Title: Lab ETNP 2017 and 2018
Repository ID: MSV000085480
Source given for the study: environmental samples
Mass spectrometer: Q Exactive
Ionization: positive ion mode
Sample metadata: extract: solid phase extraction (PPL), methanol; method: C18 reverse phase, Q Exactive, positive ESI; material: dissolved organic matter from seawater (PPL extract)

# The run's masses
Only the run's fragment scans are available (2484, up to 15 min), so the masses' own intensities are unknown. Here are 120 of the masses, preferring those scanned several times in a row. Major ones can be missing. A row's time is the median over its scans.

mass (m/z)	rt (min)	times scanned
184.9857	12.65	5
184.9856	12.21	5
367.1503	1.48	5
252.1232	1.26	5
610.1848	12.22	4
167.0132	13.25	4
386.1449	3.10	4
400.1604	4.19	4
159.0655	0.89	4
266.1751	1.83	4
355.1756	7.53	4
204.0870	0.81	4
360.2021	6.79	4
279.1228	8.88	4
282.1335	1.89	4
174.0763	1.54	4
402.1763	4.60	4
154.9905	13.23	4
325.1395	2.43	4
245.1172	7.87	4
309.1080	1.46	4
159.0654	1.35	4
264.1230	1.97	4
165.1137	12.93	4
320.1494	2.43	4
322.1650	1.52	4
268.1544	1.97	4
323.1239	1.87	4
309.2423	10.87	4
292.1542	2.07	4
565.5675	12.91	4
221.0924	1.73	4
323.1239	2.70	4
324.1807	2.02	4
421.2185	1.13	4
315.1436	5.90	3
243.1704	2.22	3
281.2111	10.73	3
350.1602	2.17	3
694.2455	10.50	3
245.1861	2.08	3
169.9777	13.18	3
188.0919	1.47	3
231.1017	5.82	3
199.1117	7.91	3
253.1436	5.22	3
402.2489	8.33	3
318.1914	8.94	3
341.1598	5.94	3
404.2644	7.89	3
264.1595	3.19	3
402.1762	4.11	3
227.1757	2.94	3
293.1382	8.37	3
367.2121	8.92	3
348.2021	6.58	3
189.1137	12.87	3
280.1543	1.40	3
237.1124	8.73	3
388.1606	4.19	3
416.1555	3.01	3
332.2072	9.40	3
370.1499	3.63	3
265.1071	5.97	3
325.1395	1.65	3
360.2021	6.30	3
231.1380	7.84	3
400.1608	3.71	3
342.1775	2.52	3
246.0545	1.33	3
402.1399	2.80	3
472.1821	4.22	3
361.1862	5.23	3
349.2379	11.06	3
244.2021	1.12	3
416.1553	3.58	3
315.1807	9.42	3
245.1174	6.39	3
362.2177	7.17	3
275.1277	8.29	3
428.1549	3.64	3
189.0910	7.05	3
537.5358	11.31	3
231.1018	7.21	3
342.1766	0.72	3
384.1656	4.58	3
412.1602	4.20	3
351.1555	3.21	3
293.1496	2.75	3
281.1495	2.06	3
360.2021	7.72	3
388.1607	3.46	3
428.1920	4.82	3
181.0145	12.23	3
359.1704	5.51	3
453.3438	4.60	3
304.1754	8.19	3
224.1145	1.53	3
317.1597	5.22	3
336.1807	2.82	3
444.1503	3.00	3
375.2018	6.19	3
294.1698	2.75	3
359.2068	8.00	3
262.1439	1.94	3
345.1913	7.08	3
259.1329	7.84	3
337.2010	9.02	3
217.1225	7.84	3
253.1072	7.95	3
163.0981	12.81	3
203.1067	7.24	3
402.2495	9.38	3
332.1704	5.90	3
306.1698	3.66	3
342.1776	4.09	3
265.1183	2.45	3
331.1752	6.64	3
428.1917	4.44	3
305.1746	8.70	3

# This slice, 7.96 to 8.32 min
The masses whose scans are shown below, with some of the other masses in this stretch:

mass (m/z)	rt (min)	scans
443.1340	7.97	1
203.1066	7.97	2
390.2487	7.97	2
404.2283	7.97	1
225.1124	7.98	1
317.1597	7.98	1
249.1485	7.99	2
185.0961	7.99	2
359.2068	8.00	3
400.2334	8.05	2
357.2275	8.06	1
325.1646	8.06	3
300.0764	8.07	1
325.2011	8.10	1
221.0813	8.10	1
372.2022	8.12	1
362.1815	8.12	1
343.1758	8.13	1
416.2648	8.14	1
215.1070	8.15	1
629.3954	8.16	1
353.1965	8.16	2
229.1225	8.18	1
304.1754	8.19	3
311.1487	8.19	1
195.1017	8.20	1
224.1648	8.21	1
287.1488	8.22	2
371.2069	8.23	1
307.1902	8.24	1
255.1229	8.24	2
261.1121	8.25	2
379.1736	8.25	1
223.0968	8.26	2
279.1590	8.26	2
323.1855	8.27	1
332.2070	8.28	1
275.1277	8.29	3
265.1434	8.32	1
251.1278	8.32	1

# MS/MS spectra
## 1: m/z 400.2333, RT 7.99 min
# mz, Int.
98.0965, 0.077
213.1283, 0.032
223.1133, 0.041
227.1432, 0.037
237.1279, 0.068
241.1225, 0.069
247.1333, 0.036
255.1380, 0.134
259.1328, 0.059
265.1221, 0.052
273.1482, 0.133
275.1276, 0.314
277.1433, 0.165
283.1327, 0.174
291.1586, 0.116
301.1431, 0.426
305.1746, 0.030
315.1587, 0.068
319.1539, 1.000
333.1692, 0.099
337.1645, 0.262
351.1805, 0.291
C20H34NO7+; most likely C20H30O7 as [M+NH4]+. No structure assigned.
Peak assignments: m/z 351.1805 C19H27O6+; m/z 337.1645 C18H25O6+; m/z 333.1692 C19H25O5+; m/z 319.1539 C18H23O5+; m/z 315.1587 C19H23O4+; m/z 301.1431 C18H21O4+; m/z 291.1586 C17H23O4+; m/z 283.1327 C18H19O3+; m/z 273.1482 C17H21O3+; m/z 255.1380 C17H19O2+; m/z 237.1279 C17H17O+

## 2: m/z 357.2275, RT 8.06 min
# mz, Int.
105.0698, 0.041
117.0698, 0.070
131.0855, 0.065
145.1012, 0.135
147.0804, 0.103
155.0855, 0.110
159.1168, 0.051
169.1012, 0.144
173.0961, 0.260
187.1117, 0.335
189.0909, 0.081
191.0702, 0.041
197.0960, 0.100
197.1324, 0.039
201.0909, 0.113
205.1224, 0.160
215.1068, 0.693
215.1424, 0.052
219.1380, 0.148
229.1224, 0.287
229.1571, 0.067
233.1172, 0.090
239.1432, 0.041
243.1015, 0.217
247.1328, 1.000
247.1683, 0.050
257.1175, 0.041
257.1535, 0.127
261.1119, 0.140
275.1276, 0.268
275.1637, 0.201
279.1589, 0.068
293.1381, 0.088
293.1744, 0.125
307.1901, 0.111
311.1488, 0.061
Reads as calcium adduct ion (CaC14H36N3O3Na+).

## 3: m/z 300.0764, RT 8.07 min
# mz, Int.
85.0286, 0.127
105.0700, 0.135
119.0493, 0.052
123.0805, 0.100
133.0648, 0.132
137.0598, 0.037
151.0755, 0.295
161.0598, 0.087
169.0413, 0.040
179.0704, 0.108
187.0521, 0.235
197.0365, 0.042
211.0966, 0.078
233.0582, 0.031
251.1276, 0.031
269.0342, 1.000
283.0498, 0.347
Losses from the precursor: NH3 to 283.0498, CH5N to 269.0342. Small ions: 151.0755 C9H11O2+, 123.0805 C8H11O+, 105.0700 C8H9+, 85.0286 C4H5O2+. Ranked ion formulas (unconfirmed): C15H16ClNNaO2+, score 0.14.

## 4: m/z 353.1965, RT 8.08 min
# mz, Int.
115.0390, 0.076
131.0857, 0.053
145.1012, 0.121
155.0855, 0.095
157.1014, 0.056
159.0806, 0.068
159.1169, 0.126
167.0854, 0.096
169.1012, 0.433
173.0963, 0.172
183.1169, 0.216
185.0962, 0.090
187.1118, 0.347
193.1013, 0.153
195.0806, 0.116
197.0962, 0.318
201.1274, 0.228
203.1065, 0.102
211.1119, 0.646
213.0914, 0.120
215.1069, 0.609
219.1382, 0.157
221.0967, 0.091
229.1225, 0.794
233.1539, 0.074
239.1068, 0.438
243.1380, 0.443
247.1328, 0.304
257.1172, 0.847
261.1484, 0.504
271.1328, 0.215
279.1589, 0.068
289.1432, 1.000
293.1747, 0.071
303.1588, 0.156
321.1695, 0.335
C19H29O6+; most likely C19H28O6 as [M+H]+. No structure assigned.
Peak assignments: m/z 321.1695 C18H25O5+ (CH4O lost); m/z 303.1588 C18H23O4+; m/z 293.1747 C17H25O4+ (C2H4O2 lost); m/z 289.1432 C17H21O4+; m/z 279.1589 C16H23O4+ (C3H6O2 lost); m/z 271.1328 C17H19O3+; m/z 261.1484 C16H21O3+ (C3H8O3 lost); m/z 257.1172 C16H17O3+; m/z 247.1328 C15H19O3+; m/z 243.1380 C16H19O2+; m/z 239.1068 C16H15O2+; m/z 233.1539 C15H21O2+; m/z 221.0967 C16H13O+; m/z 219.1382 C14H19O2+; m/z 203.1065 C13H15O2+; m/z 201.1274 C14H17O+; m/z 193.1013 C15H13+; m/z 187.1118 C13H15O+; m/z 185.0962 C13H13O+; m/z 183.1169 C14H15+; m/z 173.0963 C12H13O+; m/z 169.1012 C13H13+; m/z 167.0854 C13H11+; m/z 159.1169 C12H15+; m/z 159.0806 C11H11O+; m/z 157.1014 C12H13+; m/z 155.0855 C12H11+; m/z 145.1012 C11H13+; m/z 131.0857 C10H11+; m/z 115.0390 C5H7O3+

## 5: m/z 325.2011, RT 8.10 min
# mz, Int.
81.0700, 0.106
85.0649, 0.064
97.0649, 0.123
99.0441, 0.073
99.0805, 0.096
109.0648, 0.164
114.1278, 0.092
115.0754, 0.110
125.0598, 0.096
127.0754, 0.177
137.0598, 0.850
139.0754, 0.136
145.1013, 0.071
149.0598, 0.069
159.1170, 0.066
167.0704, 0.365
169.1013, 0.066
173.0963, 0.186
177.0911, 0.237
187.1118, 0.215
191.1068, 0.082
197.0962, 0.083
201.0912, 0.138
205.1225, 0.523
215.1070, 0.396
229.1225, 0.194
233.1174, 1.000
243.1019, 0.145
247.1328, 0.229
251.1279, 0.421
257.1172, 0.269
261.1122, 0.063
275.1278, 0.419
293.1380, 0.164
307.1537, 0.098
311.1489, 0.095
Tentative composition C18H29O5+.
Possible structures for C18H28O5 [M+H]+ (probability): CC1(C)CC(=O)C(=C(O)CCCCC(=O)OC(C)(C)C)C(=O)C1 19%; other 81%
Peak assignments: m/z 251.1279 C14H19O4+ (C4H10O lost); m/z 247.1328 C15H19O3+; m/z 229.1225 C15H17O2+; m/z 205.1225 C13H17O2+; m/z 191.1068 C12H15O2+; m/z 177.0911 C11H13O2+; m/z 173.0963 C12H13O+; m/z 169.1013 C13H13+; m/z 167.0704 C9H11O3+; m/z 159.1170 C12H15+; m/z 149.0598 C9H9O2+; m/z 145.1013 C11H13+; m/z 139.0754 C8H11O2+; m/z 137.0598 C8H9O2+; m/z 127.0754 C7H11O2+; m/z 125.0598 C7H9O2+; m/z 115.0754 C6H11O2+; m/z 109.0648 C7H9O+; m/z 99.0805 C6H11O+; m/z 99.0441 C5H7O2+; m/z 97.0649 C6H9O+; m/z 85.0649 C5H9O+; m/z 81.0700 C6H9+

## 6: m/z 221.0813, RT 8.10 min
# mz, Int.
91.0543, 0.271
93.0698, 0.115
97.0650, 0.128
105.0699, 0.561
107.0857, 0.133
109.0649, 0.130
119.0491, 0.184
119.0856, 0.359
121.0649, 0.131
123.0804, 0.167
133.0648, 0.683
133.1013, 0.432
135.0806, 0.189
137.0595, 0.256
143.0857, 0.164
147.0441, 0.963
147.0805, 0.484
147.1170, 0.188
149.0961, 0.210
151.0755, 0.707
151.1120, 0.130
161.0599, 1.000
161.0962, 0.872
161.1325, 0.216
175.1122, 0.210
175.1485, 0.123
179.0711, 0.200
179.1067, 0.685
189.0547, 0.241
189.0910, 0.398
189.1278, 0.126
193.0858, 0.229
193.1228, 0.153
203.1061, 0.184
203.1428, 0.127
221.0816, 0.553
Composition C12H13O4+; not identified further.
Peak assignments: m/z 221.0816 C12H13O4+ precursor; m/z 193.0858 C11H13O3+ (CO lost); m/z 189.0547 C11H9O3+ (CH4O lost); m/z 179.0711 C10H11O3+ (C2H2O lost); m/z 161.0599 C10H9O2+ (C2H4O2 lost); m/z 151.0755 C9H11O2+ (C3H2O2 lost); m/z 149.0961 C10H13O+ (C2O3 lost); m/z 147.0805 C10H11O+ (C2H2O3 lost); m/z 147.0441 C9H7O2+ (C3H6O2 lost); m/z 143.0857 C11H11+ (CH2O4 lost); m/z 137.0595 C8H9O2+ (C4H4O2 lost); m/z 135.0806 C9H11O+ (C3H2O3 lost); m/z 133.1013 C10H13+ (C2O4 lost); m/z 133.0648 C9H9O+ (C3H4O3 lost); m/z 123.0804 C8H11O+ (C4H2O3 lost); m/z 121.0649 C8H9O+; m/z 119.0856 C9H11+; m/z 119.0491 C8H7O+; m/z 109.0649 C7H9O+; m/z 107.0857 C8H11+; m/z 105.0699 C8H9+; m/z 97.0650 C6H9O+; m/z 93.0698 C7H9+; m/z 91.0543 C7H7+

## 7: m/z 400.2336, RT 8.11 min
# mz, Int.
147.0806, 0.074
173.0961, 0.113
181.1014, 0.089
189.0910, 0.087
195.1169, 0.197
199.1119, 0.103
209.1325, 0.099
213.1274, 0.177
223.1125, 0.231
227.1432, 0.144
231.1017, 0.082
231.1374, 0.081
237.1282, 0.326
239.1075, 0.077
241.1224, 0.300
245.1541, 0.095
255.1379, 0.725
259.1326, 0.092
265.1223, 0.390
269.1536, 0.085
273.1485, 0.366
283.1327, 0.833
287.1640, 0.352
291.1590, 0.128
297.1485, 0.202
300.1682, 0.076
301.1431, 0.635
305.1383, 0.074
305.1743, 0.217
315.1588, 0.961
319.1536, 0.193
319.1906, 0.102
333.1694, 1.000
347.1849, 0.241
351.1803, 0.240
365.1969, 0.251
C20H34NO7+; most likely C20H30O7 as [M+NH4]+. No structure assigned.
Peak assignments: m/z 365.1969 C20H29O6+ (H2O + NH3 lost); m/z 351.1803 C19H27O6+; m/z 347.1849 C20H27O5+ (2 H2O + NH3 lost); m/z 333.1694 C19H25O5+; m/z 319.1906 C19H27O4+; m/z 319.1536 C18H23O5+; m/z 315.1588 C19H23O4+; m/z 305.1743 C18H25O4+; m/z 305.1383 C17H21O5+; m/z 301.1431 C18H21O4+; m/z 297.1485 C19H21O3+; m/z 291.1590 C17H23O4+; m/z 287.1640 C18H23O3+; m/z 283.1327 C18H19O3+; m/z 273.1485 C17H21O3+; m/z 269.1536 C18H21O2+; m/z 255.1379 C17H19O2+; m/z 237.1282 C17H17O+; m/z 213.1274 C15H17O+; m/z 209.1325 C16H17+; m/z 199.1119 C14H15O+; m/z 195.1169 C15H15+; m/z 189.0910 C12H13O2+; m/z 181.1014 C14H13+; m/z 173.0961 C12H13O+; m/z 147.0806 C10H11O+

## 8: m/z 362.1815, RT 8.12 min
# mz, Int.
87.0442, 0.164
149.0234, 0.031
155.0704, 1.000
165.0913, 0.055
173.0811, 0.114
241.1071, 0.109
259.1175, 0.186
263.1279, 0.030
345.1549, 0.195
Tentatively CC1CC(=O)OC(C)CC(=O)OC(C)CC(=O)OC(C)CC(=O)O1 (C16H24O8, [M+NH4]+).
Possible structures for C16H24O8 [M+NH4]+ (probability): CC1CC(=O)OC(C)CC(=O)OC(C)CC(=O)OC(C)CC(=O)O1 52%; other 48%
Peak assignments: m/z 345.1549 C16H25O8+ (NH3 lost); m/z 259.1175 C12H19O6+; m/z 241.1071 C12H17O5+; m/z 173.0811 C8H13O4+; m/z 165.0913 C10H13O2+; m/z 155.0704 C8H11O3+; m/z 87.0442 C4H7O2+

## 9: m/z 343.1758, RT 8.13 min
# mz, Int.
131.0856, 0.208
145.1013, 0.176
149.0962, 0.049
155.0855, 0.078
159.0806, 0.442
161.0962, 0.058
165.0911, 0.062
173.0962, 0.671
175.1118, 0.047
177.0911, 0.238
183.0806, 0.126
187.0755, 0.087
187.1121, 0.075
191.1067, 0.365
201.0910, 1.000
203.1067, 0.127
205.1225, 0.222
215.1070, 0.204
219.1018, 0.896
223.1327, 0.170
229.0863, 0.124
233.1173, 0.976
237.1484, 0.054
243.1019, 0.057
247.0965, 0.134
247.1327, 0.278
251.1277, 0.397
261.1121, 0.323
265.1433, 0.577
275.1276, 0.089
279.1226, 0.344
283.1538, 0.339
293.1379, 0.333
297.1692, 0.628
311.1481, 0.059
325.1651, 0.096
C17H27O7+; most likely C17H26O7 as [M+H]+. No structure assigned.
Peak assignments: m/z 325.1651 C17H25O6+ (H2O lost); m/z 311.1481 C16H23O6+ (CH4O lost); m/z 297.1692 C16H25O5+ (CH2O2 lost); m/z 293.1379 C16H21O5+; m/z 283.1538 C15H23O5+ (C2H4O2 lost); m/z 279.1226 C15H19O5+; m/z 275.1276 C16H19O4+; m/z 265.1433 C15H21O4+ (C2H6O3 lost); m/z 261.1121 C15H17O4+; m/z 251.1277 C14H19O4+ (C3H8O3 lost); m/z 247.1327 C15H19O3+; m/z 247.0965 C14H15O4+; m/z 243.1019 C15H15O3+; m/z 237.1484 C14H21O3+; m/z 233.1173 C14H17O3+; m/z 229.0863 C14H13O3+; m/z 223.1327 C13H19O3+; m/z 215.1070 C14H15O2+; m/z 205.1225 C13H17O2+; m/z 191.1067 C12H15O2+; m/z 187.1121 C13H15O+; m/z 187.0755 C12H11O2+; m/z 183.0806 C13H11O+; m/z 177.0911 C11H13O2+; m/z 175.1118 C12H15O+; m/z 173.0962 C12H13O+; m/z 165.0911 C10H13O2+; m/z 161.0962 C11H13O+; m/z 159.0806 C11H11O+; m/z 155.0855 C12H11+; m/z 149.0962 C10H13O+; m/z 145.1013 C11H13+; m/z 131.0856 C10H11+

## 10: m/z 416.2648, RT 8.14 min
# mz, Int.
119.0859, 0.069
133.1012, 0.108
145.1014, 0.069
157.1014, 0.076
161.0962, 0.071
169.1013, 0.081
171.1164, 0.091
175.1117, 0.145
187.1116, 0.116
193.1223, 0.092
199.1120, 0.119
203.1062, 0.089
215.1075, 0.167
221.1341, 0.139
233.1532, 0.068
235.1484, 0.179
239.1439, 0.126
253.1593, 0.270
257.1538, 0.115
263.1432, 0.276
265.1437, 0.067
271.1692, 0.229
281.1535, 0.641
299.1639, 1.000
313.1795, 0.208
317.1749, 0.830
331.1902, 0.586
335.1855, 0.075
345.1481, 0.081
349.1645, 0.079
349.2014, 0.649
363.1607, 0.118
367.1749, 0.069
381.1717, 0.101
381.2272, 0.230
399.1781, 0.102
Tentative composition C21H38NO7+.
Peak assignments: m/z 381.2272 C21H33O6+ (H2O + NH3 lost); m/z 349.2014 C20H29O5+; m/z 335.1855 C19H27O5+; m/z 331.1902 C20H27O4+; m/z 317.1749 C19H25O4+; m/z 313.1795 C20H25O3+; m/z 299.1639 C19H23O3+; m/z 271.1692 C18H23O2+; m/z 253.1593 C18H21O+; m/z 215.1075 C14H15O2+; m/z 203.1062 C13H15O2+; m/z 199.1120 C14H15O+; m/z 193.1223 C12H17O2+; m/z 187.1116 C13H15O+; m/z 175.1117 C12H15O+; m/z 171.1164 C13H15+; m/z 169.1013 C13H13+; m/z 161.0962 C11H13O+; m/z 157.1014 C12H13+; m/z 145.1014 C11H13+; m/z 133.1012 C10H13+; m/z 119.0859 C9H11+

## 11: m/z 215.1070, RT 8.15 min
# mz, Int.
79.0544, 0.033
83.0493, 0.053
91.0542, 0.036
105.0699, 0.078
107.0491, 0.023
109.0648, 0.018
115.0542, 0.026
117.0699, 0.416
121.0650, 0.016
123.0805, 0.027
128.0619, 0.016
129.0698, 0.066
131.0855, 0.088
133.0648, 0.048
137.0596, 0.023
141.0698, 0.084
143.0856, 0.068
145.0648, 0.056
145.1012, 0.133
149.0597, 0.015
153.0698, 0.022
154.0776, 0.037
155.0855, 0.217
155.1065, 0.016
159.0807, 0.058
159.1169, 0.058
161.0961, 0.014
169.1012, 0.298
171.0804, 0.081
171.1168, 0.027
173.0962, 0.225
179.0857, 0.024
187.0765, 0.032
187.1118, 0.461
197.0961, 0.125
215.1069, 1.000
Composition C14H15O2+; not identified further.
Peak assignments: m/z 215.1069 C14H15O2+ precursor; m/z 197.0961 C14H13O+ (H2O lost); m/z 187.1118 C13H15O+ (CO lost); m/z 179.0857 C14H11+ (2 H2O lost); m/z 173.0962 C12H13O+ (C2H2O lost); m/z 171.1168 C13H15+ (CO2 lost); m/z 171.0804 C12H11O+ (C2H4O lost); m/z 169.1012 C13H13+ (CH2O2 lost); m/z 159.1169 C12H15+ (C2O2 lost); m/z 159.0807 C11H11O+ (C3H4O lost); m/z 155.0855 C12H11+ (C2H4O2 lost); m/z 153.0698 C12H9+ (C2H6O2 lost); m/z 145.1012 C11H13+ (C3H2O2 lost); m/z 145.0648 C10H9O+ (C4H6O lost); m/z 143.0856 C11H11+ (C3H4O2 lost); m/z 141.0698 C11H9+ (C3H6O2 lost); m/z 137.0596 C8H9O2+ (C6H6 lost); m/z 133.0648 C9H9O+ (C5H6O lost); m/z 131.0855 C10H11+ (C4H4O2 lost); m/z 129.0698 C10H9+ (C4H6O2 lost); m/z 123.0805 C8H11O+ (C6H4O lost); m/z 117.0699 C9H9+ (C5H6O2 lost); m/z 115.0542 C9H7+; m/z 107.0491 C7H7O+; m/z 105.0699 C8H9+; m/z 91.0542 C7H7+; m/z 83.0493 C5H7O+; m/z 79.0544 C6H7+

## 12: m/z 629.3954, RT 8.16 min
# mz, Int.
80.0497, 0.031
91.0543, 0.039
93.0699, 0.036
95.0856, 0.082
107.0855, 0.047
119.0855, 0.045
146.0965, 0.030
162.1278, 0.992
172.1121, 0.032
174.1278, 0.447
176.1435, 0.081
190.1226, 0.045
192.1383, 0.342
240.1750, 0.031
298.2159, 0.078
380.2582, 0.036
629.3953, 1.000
Small ions: 174.1278 C12H16N+, 162.1278 C11H16N+, 95.0856 C7H11+. Ranked ion formulas (unconfirmed): C39H53N2O5+, score 0.40.

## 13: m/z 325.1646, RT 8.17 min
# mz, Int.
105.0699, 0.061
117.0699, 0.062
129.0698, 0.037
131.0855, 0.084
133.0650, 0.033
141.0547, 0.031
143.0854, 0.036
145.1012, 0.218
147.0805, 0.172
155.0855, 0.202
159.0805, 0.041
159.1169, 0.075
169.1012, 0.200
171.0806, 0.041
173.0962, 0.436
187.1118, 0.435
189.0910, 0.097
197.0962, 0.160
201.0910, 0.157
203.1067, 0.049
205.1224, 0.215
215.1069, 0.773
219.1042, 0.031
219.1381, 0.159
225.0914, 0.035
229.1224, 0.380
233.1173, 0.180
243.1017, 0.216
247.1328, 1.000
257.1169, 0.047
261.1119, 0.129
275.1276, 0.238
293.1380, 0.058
Composition C17H25O6+; not identified further.
Peak assignments: m/z 293.1380 C16H21O5+ (CH4O lost); m/z 275.1276 C16H19O4+; m/z 261.1119 C15H17O4+; m/z 257.1169 C16H17O3+; m/z 247.1328 C15H19O3+ (C2H6O3 lost); m/z 243.1017 C15H15O3+; m/z 233.1173 C14H17O3+ (C3H8O3 lost); m/z 229.1224 C15H17O2+; m/z 219.1381 C14H19O2+; m/z 215.1069 C14H15O2+; m/z 205.1224 C13H17O2+; m/z 203.1067 C13H15O2+; m/z 197.0962 C14H13O+; m/z 189.0910 C12H13O2+; m/z 187.1118 C13H15O+; m/z 173.0962 C12H13O+; m/z 171.0806 C12H11O+; m/z 169.1012 C13H13+; m/z 159.1169 C12H15+; m/z 159.0805 C11H11O+; m/z 155.0855 C12H11+; m/z 147.0805 C10H11O+; m/z 145.1012 C11H13+; m/z 131.0855 C10H11+; m/z 117.0699 C9H9+; m/z 105.0699 C8H9+

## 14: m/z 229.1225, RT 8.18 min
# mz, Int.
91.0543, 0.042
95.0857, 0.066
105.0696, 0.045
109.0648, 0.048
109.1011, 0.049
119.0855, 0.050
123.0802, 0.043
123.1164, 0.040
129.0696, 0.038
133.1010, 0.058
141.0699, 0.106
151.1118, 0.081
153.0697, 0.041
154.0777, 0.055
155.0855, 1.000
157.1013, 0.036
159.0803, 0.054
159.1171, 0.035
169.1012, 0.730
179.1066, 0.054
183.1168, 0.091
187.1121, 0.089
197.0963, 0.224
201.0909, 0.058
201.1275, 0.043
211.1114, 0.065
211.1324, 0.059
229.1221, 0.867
Composition C15H17O2+; not identified further.
Peak assignments: m/z 229.1221 C15H17O2+ precursor; m/z 211.1114 C15H15O+ (H2O lost); m/z 201.1275 C14H17O+ (CO lost); m/z 201.0909 C13H13O2+ (C2H4 lost); m/z 197.0963 C14H13O+ (CH4O lost); m/z 187.1121 C13H15O+ (C2H2O lost); m/z 183.1168 C14H15+ (CH2O2 lost); m/z 179.1066 C11H15O2+ (C4H2 lost); m/z 169.1012 C13H13+ (C2H4O2 lost); m/z 159.0803 C11H11O+ (C4H6O lost); m/z 155.0855 C12H11+ (C3H6O2 lost); m/z 153.0697 C12H9+ (C3H8O2 lost); m/z 141.0699 C11H9+ (C4H8O2 lost); m/z 133.1010 C10H13+ (C5H4O2 lost); m/z 123.0802 C8H11O+; m/z 119.0855 C9H11+; m/z 109.1011 C8H13+; m/z 109.0648 C7H9O+; m/z 105.0696 C8H9+; m/z 95.0857 C7H11+; m/z 91.0543 C7H7+

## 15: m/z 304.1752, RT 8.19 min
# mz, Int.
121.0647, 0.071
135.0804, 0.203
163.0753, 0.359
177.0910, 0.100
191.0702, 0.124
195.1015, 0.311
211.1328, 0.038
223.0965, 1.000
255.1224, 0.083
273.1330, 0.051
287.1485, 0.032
C14H26NO6+; most likely C14H22O6 as [M+NH4]+. No structure assigned.
Peak assignments: m/z 273.1330 C13H21O6+ (CH5N lost); m/z 255.1224 C13H19O5+; m/z 223.0965 C12H15O4+; m/z 195.1015 C11H15O3+; m/z 191.0702 C11H11O3+; m/z 177.0910 C11H13O2+; m/z 163.0753 C10H11O2+; m/z 135.0804 C9H11O+; m/z 121.0647 C8H9O+

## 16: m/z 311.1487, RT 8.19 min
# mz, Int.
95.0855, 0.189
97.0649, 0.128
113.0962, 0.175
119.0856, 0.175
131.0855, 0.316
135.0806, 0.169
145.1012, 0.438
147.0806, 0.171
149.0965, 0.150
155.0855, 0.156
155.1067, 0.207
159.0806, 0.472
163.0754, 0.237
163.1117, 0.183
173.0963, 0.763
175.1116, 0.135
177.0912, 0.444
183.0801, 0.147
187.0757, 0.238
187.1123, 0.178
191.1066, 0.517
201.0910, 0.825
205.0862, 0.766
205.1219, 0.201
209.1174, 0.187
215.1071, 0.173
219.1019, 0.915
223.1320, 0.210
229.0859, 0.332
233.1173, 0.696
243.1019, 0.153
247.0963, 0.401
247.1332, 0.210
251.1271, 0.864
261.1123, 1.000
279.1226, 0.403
C16H23O6+; most likely C16H22O6 as [M+H]+. No structure assigned.
Peak assignments: m/z 279.1226 C15H19O5+ (CH4O lost); m/z 261.1123 C15H17O4+; m/z 251.1271 C14H19O4+ (C2H4O2 lost); m/z 247.1332 C15H19O3+ (CH2O2 + H2O lost); m/z 247.0963 C14H15O4+; m/z 243.1019 C15H15O3+; m/z 233.1173 C14H17O3+ (C2H6O3 lost); m/z 229.0859 C14H13O3+; m/z 223.1320 C13H19O3+ (C3H4O3 lost); m/z 219.1019 C13H15O3+ (C3H8O3 lost); m/z 215.1071 C14H15O2+; m/z 209.1174 C12H17O3+; m/z 205.1219 C13H17O2+; m/z 205.0862 C12H13O3+; m/z 201.0910 C13H13O2+; m/z 191.1066 C12H15O2+; m/z 187.1123 C13H15O+; m/z 183.0801 C13H11O+; m/z 177.0912 C11H13O2+; m/z 175.1116 C12H15O+; m/z 173.0963 C12H13O+; m/z 163.1117 C11H15O+; m/z 163.0754 C10H11O2+; m/z 159.0806 C11H11O+; m/z 155.1067 C9H15O2+; m/z 155.0855 C12H11+; m/z 149.0965 C10H13O+; m/z 147.0806 C10H11O+; m/z 145.1012 C11H13+; m/z 135.0806 C9H11O+; m/z 131.0855 C10H11+; m/z 119.0856 C9H11+; m/z 113.0962 C7H13O+; m/z 97.0649 C6H9O+; m/z 95.0855 C7H11+

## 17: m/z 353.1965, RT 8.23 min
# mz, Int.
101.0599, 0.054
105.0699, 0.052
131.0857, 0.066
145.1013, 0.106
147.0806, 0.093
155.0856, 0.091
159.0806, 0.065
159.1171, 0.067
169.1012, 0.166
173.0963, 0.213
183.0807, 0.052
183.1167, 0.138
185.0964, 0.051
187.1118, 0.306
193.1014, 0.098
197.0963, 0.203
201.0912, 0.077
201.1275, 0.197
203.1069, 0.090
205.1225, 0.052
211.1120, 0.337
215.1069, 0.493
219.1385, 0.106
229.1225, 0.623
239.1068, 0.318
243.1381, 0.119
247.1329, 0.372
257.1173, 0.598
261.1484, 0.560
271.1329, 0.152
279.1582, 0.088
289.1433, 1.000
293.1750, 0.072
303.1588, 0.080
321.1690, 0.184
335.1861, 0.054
C19H29O6+; most likely C19H28O6 as [M+H]+. No structure assigned.
Peak assignments: m/z 335.1861 C19H27O5+ (H2O lost); m/z 321.1690 C18H25O5+ (CH4O lost); m/z 303.1588 C18H23O4+; m/z 293.1750 C17H25O4+ (C2H4O2 lost); m/z 289.1433 C17H21O4+; m/z 279.1582 C16H23O4+ (C3H6O2 lost); m/z 271.1329 C17H19O3+; m/z 261.1484 C16H21O3+ (C3H8O3 lost); m/z 257.1173 C16H17O3+; m/z 247.1329 C15H19O3+; m/z 243.1381 C16H19O2+; m/z 239.1068 C16H15O2+; m/z 219.1385 C14H19O2+; m/z 205.1225 C13H17O2+; m/z 203.1069 C13H15O2+; m/z 201.1275 C14H17O+; m/z 193.1014 C15H13+; m/z 187.1118 C13H15O+; m/z 185.0964 C13H13O+; m/z 183.1167 C14H15+; m/z 183.0807 C13H11O+; m/z 173.0963 C12H13O+; m/z 169.1012 C13H13+; m/z 159.1171 C12H15+; m/z 159.0806 C11H11O+; m/z 155.0856 C12H11+; m/z 147.0806 C10H11O+; m/z 145.1013 C11H13+; m/z 131.0857 C10H11+; m/z 105.0699 C8H9+; m/z 101.0599 C5H9O2+

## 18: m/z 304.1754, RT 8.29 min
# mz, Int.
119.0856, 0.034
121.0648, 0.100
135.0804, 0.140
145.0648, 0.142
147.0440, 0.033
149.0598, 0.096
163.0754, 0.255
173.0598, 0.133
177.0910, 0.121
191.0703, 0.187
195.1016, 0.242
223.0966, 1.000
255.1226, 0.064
C14H26NO6+; most likely C14H22O6 as [M+NH4]+. No structure assigned.
Peak assignments: m/z 255.1226 C13H19O5+; m/z 223.0966 C12H15O4+; m/z 195.1016 C11H15O3+; m/z 191.0703 C11H11O3+; m/z 177.0910 C11H13O2+; m/z 173.0598 C11H9O2+; m/z 163.0754 C10H11O2+; m/z 149.0598 C9H9O2+; m/z 145.0648 C10H9O+; m/z 135.0804 C9H11O+; m/z 121.0648 C8H9O+

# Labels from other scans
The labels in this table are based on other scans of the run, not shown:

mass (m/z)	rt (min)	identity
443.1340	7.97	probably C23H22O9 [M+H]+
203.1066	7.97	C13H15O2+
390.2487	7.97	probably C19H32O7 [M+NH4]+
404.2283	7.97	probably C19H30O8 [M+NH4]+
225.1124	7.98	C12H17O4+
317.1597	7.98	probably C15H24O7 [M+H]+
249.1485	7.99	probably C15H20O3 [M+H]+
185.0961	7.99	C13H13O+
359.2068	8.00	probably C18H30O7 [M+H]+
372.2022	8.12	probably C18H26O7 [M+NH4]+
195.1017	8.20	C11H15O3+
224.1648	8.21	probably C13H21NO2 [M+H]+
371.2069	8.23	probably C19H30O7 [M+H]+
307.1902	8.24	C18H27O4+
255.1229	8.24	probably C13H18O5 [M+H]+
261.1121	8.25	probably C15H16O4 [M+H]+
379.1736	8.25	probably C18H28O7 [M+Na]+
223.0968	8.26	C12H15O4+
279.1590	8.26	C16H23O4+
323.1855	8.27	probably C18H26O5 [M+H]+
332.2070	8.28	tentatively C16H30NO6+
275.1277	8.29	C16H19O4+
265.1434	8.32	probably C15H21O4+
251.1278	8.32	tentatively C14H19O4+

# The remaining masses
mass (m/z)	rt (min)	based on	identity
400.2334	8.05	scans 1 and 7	probably C20H30O7 [M+NH4]+
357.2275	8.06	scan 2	probably a calcium adduct ion
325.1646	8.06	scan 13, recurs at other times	C17H25O6+ (perhaps background, or a peak's tail)
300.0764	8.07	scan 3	no label
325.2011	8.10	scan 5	tentatively C18H29O5+
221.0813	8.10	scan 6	C12H13O4+
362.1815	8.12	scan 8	tentatively CC1CC(=O)OC(C)CC(=O)OC(C)CC(=O)OC(C)CC(=O)O1, C16H24O8 [M+NH4]+
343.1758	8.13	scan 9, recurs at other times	probably C17H26O7 [M+H]+ (perhaps background, or a peak's tail)
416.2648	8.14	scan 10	tentatively C21H38NO7+
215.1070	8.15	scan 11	C14H15O2+
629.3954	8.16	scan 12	no label
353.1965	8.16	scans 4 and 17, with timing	probably [M+H-H2O]+ of the molecule that gives 371.2069 (C19H30O7)
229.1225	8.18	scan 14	C15H17O2+
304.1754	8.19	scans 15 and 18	probably C14H22O6 [M+NH4]+
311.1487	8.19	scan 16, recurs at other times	probably C16H22O6 [M+H]+ (perhaps background, or a peak's tail)
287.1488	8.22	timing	probably [M+H]+ of the molecule that gives 304.1754 (C14H22O6)

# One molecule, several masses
- At 8.19 min, 2 masses probably come from one molecule, C14H22O6: 304.1754 [M+NH4]+ and 287.1488 [M+H]+.
- At 8.23 min, 2 masses probably come from one molecule, C19H30O7: 371.2069 [M+H]+ and 353.1965 [M+H-H2O]+.